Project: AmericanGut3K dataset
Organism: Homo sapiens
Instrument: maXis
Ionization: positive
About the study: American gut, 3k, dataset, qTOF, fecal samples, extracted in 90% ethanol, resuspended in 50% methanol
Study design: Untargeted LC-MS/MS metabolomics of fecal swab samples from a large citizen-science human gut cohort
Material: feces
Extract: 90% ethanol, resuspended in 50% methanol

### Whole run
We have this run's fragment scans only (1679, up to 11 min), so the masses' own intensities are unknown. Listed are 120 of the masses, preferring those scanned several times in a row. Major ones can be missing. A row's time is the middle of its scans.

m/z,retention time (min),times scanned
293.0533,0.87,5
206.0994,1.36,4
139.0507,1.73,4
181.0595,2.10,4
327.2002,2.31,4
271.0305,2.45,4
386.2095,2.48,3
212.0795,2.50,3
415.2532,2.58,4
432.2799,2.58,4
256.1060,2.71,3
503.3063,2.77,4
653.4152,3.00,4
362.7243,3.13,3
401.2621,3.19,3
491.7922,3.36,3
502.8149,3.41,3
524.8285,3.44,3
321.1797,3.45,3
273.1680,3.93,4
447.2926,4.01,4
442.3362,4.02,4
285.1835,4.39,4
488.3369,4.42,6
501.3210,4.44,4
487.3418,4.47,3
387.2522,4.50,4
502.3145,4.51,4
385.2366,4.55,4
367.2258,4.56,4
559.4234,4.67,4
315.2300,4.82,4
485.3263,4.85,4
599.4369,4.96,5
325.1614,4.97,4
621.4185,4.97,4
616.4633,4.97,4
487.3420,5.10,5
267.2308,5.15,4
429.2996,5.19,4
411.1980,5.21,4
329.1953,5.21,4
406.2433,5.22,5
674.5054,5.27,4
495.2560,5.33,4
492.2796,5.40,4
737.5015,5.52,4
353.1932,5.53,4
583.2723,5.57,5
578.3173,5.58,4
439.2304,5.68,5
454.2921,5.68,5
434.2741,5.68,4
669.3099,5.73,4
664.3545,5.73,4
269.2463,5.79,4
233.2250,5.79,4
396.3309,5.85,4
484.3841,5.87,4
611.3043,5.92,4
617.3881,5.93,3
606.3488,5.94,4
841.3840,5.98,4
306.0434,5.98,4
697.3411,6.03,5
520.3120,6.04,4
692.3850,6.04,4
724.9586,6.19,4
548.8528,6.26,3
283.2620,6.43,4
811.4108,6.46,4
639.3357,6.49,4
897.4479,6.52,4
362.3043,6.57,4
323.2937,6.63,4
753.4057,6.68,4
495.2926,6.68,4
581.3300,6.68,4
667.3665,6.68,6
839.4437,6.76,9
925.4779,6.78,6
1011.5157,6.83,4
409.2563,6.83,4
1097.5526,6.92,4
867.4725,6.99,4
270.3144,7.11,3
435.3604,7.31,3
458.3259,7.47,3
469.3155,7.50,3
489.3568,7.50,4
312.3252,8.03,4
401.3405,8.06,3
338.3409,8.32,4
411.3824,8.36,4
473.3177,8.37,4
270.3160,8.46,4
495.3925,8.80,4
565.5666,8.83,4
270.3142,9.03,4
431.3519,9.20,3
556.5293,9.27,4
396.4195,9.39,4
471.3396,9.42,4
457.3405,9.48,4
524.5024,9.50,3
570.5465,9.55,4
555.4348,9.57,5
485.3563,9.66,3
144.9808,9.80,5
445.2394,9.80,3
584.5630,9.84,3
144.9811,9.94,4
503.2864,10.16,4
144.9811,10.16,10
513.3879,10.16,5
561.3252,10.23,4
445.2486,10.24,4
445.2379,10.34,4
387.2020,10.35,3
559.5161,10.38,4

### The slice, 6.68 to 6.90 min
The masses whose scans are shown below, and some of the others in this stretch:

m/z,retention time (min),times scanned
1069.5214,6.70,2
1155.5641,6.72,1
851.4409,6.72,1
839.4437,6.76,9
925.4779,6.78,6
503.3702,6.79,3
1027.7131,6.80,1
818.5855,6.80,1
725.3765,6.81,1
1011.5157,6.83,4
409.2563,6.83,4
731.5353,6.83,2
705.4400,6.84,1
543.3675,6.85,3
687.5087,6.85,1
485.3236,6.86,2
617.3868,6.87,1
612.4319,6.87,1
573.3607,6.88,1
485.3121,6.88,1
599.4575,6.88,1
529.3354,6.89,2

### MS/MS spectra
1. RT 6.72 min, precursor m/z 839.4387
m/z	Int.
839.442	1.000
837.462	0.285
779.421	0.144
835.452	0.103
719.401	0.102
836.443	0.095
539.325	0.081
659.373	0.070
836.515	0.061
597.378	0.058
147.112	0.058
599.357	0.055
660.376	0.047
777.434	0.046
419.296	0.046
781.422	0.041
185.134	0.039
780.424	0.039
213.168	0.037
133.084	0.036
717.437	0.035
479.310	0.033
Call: Best ion formula, uncertain: C41H68NaO16+.

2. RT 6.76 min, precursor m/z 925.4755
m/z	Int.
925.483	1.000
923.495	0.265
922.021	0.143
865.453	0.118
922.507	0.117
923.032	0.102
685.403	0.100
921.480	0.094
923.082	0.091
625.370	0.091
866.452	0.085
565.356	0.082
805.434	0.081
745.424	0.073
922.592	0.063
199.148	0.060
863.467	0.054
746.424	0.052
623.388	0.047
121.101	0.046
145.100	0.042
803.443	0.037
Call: Losses from the precursor: C2H4O2 to 865.453. Fragments with one fitting formula: 121.101 C9H13+. No confident formula. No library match.

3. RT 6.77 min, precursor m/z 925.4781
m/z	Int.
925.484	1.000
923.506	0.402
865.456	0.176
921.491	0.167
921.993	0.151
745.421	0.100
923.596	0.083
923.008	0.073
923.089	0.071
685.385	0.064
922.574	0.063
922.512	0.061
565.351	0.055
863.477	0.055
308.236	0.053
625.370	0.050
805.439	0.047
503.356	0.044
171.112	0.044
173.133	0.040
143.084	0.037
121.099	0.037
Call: Losses from the precursor: C2H4O2 to 865.456. Fragments with one fitting formula: 173.133 C13H17+. No confident formula. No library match.

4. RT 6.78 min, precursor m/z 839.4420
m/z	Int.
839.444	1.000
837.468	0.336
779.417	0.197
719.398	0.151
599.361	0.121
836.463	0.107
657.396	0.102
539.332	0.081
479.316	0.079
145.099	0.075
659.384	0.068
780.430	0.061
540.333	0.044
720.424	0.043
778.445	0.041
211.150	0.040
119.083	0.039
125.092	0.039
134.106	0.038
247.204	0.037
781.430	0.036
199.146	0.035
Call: Best ion formula, uncertain: C41H68NaO16+. This scan alone may not settle the call.
Peaks: 539.332 C31H48NaO6+ | 599.361 C28H55O13+ | 659.384 C30H59O15+ | 778.445 C40H67NaO13+• | 779.417 C39H64NaO14+ loss of C2H4O2 | 839.444 C41H68NaO16+ precursor

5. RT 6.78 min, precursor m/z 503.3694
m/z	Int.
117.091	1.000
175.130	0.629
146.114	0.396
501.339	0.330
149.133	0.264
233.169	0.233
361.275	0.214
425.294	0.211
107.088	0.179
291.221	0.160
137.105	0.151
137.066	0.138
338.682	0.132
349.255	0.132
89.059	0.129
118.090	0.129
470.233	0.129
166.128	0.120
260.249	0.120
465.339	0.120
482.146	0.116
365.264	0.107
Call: Best ion formula, uncertain: C31H51O5+. This scan alone may not settle the call. Some main peaks are unassigned, so the spectrum may be mixed.

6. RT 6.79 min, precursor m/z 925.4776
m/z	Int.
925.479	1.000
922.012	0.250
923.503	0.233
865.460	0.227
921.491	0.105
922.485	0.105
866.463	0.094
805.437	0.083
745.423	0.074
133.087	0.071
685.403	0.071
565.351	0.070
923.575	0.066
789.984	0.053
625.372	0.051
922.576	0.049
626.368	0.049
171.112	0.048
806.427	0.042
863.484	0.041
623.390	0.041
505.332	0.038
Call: Best ion formula, uncertain: C45H74NaO18+. This scan alone may not settle the call.

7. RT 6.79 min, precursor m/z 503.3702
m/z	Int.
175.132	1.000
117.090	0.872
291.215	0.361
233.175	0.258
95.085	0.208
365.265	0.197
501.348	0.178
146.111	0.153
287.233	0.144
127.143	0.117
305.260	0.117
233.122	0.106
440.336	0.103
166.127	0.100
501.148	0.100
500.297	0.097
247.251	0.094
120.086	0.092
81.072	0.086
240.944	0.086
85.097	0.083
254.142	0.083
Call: Best ion formula, uncertain: C31H51O5+. This scan alone may not settle the call.
Peaks: 95.085 C7H11+ | 117.090 C6H13O2+ | 175.132 C9H19O3+ | 233.175 C12H25O4+ | 291.215 C15H31O5+

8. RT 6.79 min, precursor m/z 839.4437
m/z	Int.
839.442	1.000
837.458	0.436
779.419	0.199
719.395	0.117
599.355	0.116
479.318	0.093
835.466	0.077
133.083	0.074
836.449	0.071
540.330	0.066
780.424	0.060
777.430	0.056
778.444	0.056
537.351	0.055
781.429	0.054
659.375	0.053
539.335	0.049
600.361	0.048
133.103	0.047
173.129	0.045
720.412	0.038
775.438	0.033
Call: Best ion formula, uncertain: C41H68NaO16+. This scan alone may not settle the call.
Peaks: 479.318 C24H47O9+ | 537.351 C32H50NaO5+ | 539.335 C31H48NaO6+ | 540.330 C29H48O9+• | 599.355 C33H52NaO8+ | 659.375 C35H56NaO10+ | 777.430 C38H65O16+ loss of C3H3Na | 778.444 C40H67NaO13+• | 781.429 C39H66NaO14+ loss of C2H2O2 | 839.442 C41H68NaO16+ precursor

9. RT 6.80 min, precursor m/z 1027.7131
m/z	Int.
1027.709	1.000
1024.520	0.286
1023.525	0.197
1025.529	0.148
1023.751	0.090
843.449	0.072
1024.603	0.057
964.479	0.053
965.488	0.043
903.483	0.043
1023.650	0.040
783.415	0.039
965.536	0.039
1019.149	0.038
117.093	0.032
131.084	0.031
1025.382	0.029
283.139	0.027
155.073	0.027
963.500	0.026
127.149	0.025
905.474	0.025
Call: Best ion formula, uncertain: C51H104NaO18+. This ion alone may not settle the call.

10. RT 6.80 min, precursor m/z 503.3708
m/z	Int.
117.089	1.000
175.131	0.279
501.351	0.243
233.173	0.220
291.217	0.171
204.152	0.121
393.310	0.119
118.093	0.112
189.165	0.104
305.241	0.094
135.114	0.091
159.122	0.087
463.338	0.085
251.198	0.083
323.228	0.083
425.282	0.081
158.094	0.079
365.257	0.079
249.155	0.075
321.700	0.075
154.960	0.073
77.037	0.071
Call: Best ion formula, uncertain: C31H51O5+. This scan alone may not settle the call. Some main peaks are unassigned, so the spectrum may be mixed.

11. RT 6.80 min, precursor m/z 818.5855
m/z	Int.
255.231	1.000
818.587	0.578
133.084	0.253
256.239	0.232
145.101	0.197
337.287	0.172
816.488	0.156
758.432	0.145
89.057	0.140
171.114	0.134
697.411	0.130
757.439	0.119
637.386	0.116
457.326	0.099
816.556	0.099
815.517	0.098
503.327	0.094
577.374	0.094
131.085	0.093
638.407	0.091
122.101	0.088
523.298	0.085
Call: [M+NH4]+ of C40H80O15; a weak lead is CCCCCCCCCCCCCC(=O)OCCOCCOCCOCCOCCOCCOCCOCCOCCOCCOCCOCCOCCO or something close to it. This scan alone may not settle the call.
Peaks: 131.085 C10H11+ | 145.101 C11H13+ | 255.231 C16H31O2+ | 337.287 C25H37+ | 818.587 C40H84NO15+ precursor

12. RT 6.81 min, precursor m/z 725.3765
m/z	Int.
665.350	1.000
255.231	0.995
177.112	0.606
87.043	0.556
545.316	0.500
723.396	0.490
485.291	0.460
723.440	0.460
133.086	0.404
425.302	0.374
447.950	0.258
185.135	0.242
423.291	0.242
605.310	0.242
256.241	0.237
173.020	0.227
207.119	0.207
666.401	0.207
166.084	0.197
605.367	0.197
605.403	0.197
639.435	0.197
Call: Best ion formula, uncertain: C35H58NaO14+. This scan alone may not settle the call.
Peaks: 87.043 C4H7O2+ | 133.086 C6H13O3+ | 173.020 C8H6NaO3+ | 255.231 C16H31O2+ | 545.316 C24H49O13+ | 665.350 C33H54NaO12+ loss of C2H4O2

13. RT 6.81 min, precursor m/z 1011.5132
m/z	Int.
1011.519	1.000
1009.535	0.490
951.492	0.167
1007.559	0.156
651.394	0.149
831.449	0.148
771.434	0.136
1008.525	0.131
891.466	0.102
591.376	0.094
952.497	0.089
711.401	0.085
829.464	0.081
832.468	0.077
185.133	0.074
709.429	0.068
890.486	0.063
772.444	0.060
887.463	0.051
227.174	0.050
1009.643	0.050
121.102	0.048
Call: Best ion formula, uncertain: C49H80NaO20+.
Peaks: 591.376 C30H55O11+ | 711.401 C30H63O18+ | 829.464 C44H70NaO13+ | 831.449 C43H68NaO14+ | 1011.519 C49H80NaO20+ precursor

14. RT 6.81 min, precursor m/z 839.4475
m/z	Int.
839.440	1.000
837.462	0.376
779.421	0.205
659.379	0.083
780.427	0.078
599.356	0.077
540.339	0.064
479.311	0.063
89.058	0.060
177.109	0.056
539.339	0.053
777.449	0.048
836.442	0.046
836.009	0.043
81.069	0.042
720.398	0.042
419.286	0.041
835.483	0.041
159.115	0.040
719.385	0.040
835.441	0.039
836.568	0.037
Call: Losses from the precursor: C2H4O2 to 779.421, C6H12O6 to 659.379. Fragments with one fitting formula: 81.069 C6H9+. No confident formula. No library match.

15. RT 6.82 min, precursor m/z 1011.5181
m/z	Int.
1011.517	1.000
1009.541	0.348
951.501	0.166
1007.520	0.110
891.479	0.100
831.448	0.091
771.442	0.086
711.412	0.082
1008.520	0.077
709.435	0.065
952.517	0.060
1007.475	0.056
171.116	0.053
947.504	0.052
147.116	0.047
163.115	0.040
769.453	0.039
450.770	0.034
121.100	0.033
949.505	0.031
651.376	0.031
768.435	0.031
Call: Best ion formula, uncertain: C49H80NaO20+. This scan alone may not settle the call.

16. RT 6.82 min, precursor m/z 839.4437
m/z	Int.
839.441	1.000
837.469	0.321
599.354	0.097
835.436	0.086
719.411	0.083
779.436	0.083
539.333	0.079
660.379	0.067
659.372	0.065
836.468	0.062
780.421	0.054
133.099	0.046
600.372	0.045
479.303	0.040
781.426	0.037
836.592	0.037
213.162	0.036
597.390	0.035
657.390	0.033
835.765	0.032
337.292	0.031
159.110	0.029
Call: Best ion formula, uncertain: C41H68NaO16+. This scan alone may not settle the call.

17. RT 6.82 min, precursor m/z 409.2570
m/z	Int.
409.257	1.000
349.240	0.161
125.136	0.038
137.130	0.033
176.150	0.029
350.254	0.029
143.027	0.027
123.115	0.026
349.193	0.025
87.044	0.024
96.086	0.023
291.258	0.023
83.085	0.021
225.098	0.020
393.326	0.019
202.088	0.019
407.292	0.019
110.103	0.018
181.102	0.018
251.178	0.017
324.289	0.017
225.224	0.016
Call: Best ion formula, uncertain: C21H38NaO6+. This scan alone may not settle the call.

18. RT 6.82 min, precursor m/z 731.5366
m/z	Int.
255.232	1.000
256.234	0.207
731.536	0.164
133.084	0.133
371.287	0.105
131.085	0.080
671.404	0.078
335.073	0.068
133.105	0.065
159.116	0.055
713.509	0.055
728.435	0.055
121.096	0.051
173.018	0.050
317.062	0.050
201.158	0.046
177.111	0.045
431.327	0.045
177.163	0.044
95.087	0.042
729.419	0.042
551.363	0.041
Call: Fragments with one fitting formula: 159.116 C12H15+, 131.085 C10H11+. No confident formula. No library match.

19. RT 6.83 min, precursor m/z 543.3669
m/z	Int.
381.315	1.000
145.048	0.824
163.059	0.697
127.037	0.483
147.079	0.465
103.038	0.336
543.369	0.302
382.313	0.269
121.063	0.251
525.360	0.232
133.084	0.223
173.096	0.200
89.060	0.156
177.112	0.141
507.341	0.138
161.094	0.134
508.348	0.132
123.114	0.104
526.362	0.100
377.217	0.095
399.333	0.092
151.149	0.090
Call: Losses from the precursor: C6H10O5 to 381.315. Fragments with one fitting formula: 151.149 C11H19+, 89.060 C4H9O2+. Commonly read as 89.060 (polyethylene glycol unit), though other structures fit. No confident formula. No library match.

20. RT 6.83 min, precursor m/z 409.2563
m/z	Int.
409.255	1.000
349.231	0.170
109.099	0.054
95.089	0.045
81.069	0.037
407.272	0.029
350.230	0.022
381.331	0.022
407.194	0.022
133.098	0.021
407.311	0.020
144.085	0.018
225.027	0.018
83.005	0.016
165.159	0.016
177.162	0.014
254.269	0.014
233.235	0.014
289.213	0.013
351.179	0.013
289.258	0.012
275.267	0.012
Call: Best ion formula, uncertain: C21H38NaO6+.

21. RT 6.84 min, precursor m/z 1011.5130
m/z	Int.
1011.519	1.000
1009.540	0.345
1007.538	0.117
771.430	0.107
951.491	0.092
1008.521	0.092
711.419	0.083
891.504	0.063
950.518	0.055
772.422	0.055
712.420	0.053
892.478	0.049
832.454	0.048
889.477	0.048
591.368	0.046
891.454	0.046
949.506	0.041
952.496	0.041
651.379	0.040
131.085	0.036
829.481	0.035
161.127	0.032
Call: Best ion formula, uncertain: C49H80NaO20+.
Peaks: 131.085 C10H11+ | 591.368 C28H56NaO11+ | 651.379 C28H59O16+ | 711.419 C34H63O15+ | 832.454 C43H69NaO14+• | 949.506 C48H78NaO17+ loss of CH2O3 | 950.518 C48H79NaO17+• | 951.491 C47H76NaO18+ loss of C2H4O2 | 1011.519 C49H80NaO20+ precursor

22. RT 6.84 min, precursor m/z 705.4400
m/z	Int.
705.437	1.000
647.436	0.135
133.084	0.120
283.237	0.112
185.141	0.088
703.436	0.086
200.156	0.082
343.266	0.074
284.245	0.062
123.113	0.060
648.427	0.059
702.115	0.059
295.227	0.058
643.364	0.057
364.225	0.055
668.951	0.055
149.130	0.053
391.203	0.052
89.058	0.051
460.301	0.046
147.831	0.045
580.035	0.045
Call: The ion is C34H66NaO13+. This scan alone may not settle the call.

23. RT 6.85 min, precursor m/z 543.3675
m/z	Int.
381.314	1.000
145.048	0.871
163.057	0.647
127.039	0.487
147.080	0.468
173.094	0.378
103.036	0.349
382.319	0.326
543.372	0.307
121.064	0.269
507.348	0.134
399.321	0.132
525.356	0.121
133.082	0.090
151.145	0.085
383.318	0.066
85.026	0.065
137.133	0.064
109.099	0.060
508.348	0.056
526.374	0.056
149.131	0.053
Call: Losses from the precursor: H2O to 525.356, 2 H2O to 507.348, C6H10O5 to 381.314. Fragments with one fitting formula: 137.133 C10H17+. No confident formula. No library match.

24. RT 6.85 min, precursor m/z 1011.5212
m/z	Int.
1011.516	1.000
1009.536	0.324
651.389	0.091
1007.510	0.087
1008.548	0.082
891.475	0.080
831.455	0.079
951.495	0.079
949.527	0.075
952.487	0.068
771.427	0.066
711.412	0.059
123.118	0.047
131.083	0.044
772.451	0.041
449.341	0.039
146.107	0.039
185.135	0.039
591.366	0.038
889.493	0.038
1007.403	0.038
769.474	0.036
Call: Losses from the precursor: C2H4O2 to 951.495, C6H12O6 to 831.455. No confident formula. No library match.

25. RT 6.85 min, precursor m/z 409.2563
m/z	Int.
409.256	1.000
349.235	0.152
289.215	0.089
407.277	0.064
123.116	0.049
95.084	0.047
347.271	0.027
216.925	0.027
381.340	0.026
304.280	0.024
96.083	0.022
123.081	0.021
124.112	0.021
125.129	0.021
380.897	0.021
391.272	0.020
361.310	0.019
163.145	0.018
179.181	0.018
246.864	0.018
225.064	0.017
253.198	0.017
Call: Best ion formula, uncertain: C21H38NaO6+. This scan alone may not settle the call.

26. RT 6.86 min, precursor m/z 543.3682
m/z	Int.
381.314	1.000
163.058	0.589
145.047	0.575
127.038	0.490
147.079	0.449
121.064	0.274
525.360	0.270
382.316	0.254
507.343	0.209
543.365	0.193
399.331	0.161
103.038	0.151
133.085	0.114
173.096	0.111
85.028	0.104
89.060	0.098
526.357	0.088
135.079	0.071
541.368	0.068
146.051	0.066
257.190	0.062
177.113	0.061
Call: The ion is C33H51O6+.
Peaks: 85.028 C4H5O2+ | 103.038 C4H7O3+ | 121.064 C8H9O+ | 127.038 C6H7O3+ | 147.079 C10H11O+ | 173.096 C12H13O+ | 257.190 C18H25O+ | 381.314 C27H41O+ | 507.343 C33H47O4+ loss of 2 H2O | 543.365 C33H51O6+ precursor

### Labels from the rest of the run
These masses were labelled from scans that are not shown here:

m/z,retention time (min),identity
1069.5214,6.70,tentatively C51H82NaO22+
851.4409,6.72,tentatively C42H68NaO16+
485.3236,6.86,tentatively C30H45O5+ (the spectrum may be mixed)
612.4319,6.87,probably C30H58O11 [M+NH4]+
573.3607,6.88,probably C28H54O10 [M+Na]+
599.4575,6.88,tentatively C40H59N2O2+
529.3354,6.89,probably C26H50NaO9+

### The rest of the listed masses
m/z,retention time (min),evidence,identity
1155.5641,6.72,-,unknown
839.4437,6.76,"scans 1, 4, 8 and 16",tentatively C41H68NaO16+
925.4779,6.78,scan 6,tentatively C45H74NaO18+
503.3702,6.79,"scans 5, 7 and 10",tentatively C31H51O5+ (the spectrum may be mixed)
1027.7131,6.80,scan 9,tentatively C51H104NaO18+
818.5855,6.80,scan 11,"tentatively CCCCCCCCCCCCCC(=O)OCCOCCOCCOCCOCCOCCOCCOCCOCCOCCOCCOCCOCCO or an isomer, C40H80O15 [M+NH4]+, usually a lab contaminant"
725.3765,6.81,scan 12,tentatively C35H58NaO14+
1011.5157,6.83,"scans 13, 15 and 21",tentatively C49H80NaO20+
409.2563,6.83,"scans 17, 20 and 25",tentatively C21H38NaO6+
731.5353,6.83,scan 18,unknown
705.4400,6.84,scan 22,probably C34H66NaO13+
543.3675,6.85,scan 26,C33H51O6+
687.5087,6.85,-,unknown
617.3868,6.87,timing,probably [M+Na]+ of the molecule that gives 612.4319 (C30H58O11)
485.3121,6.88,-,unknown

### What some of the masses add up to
- At 6.87 min, 2 masses probably come from one molecule, C30H58O11: 612.4319 [M+NH4]+ and 617.3868 [M+Na]+.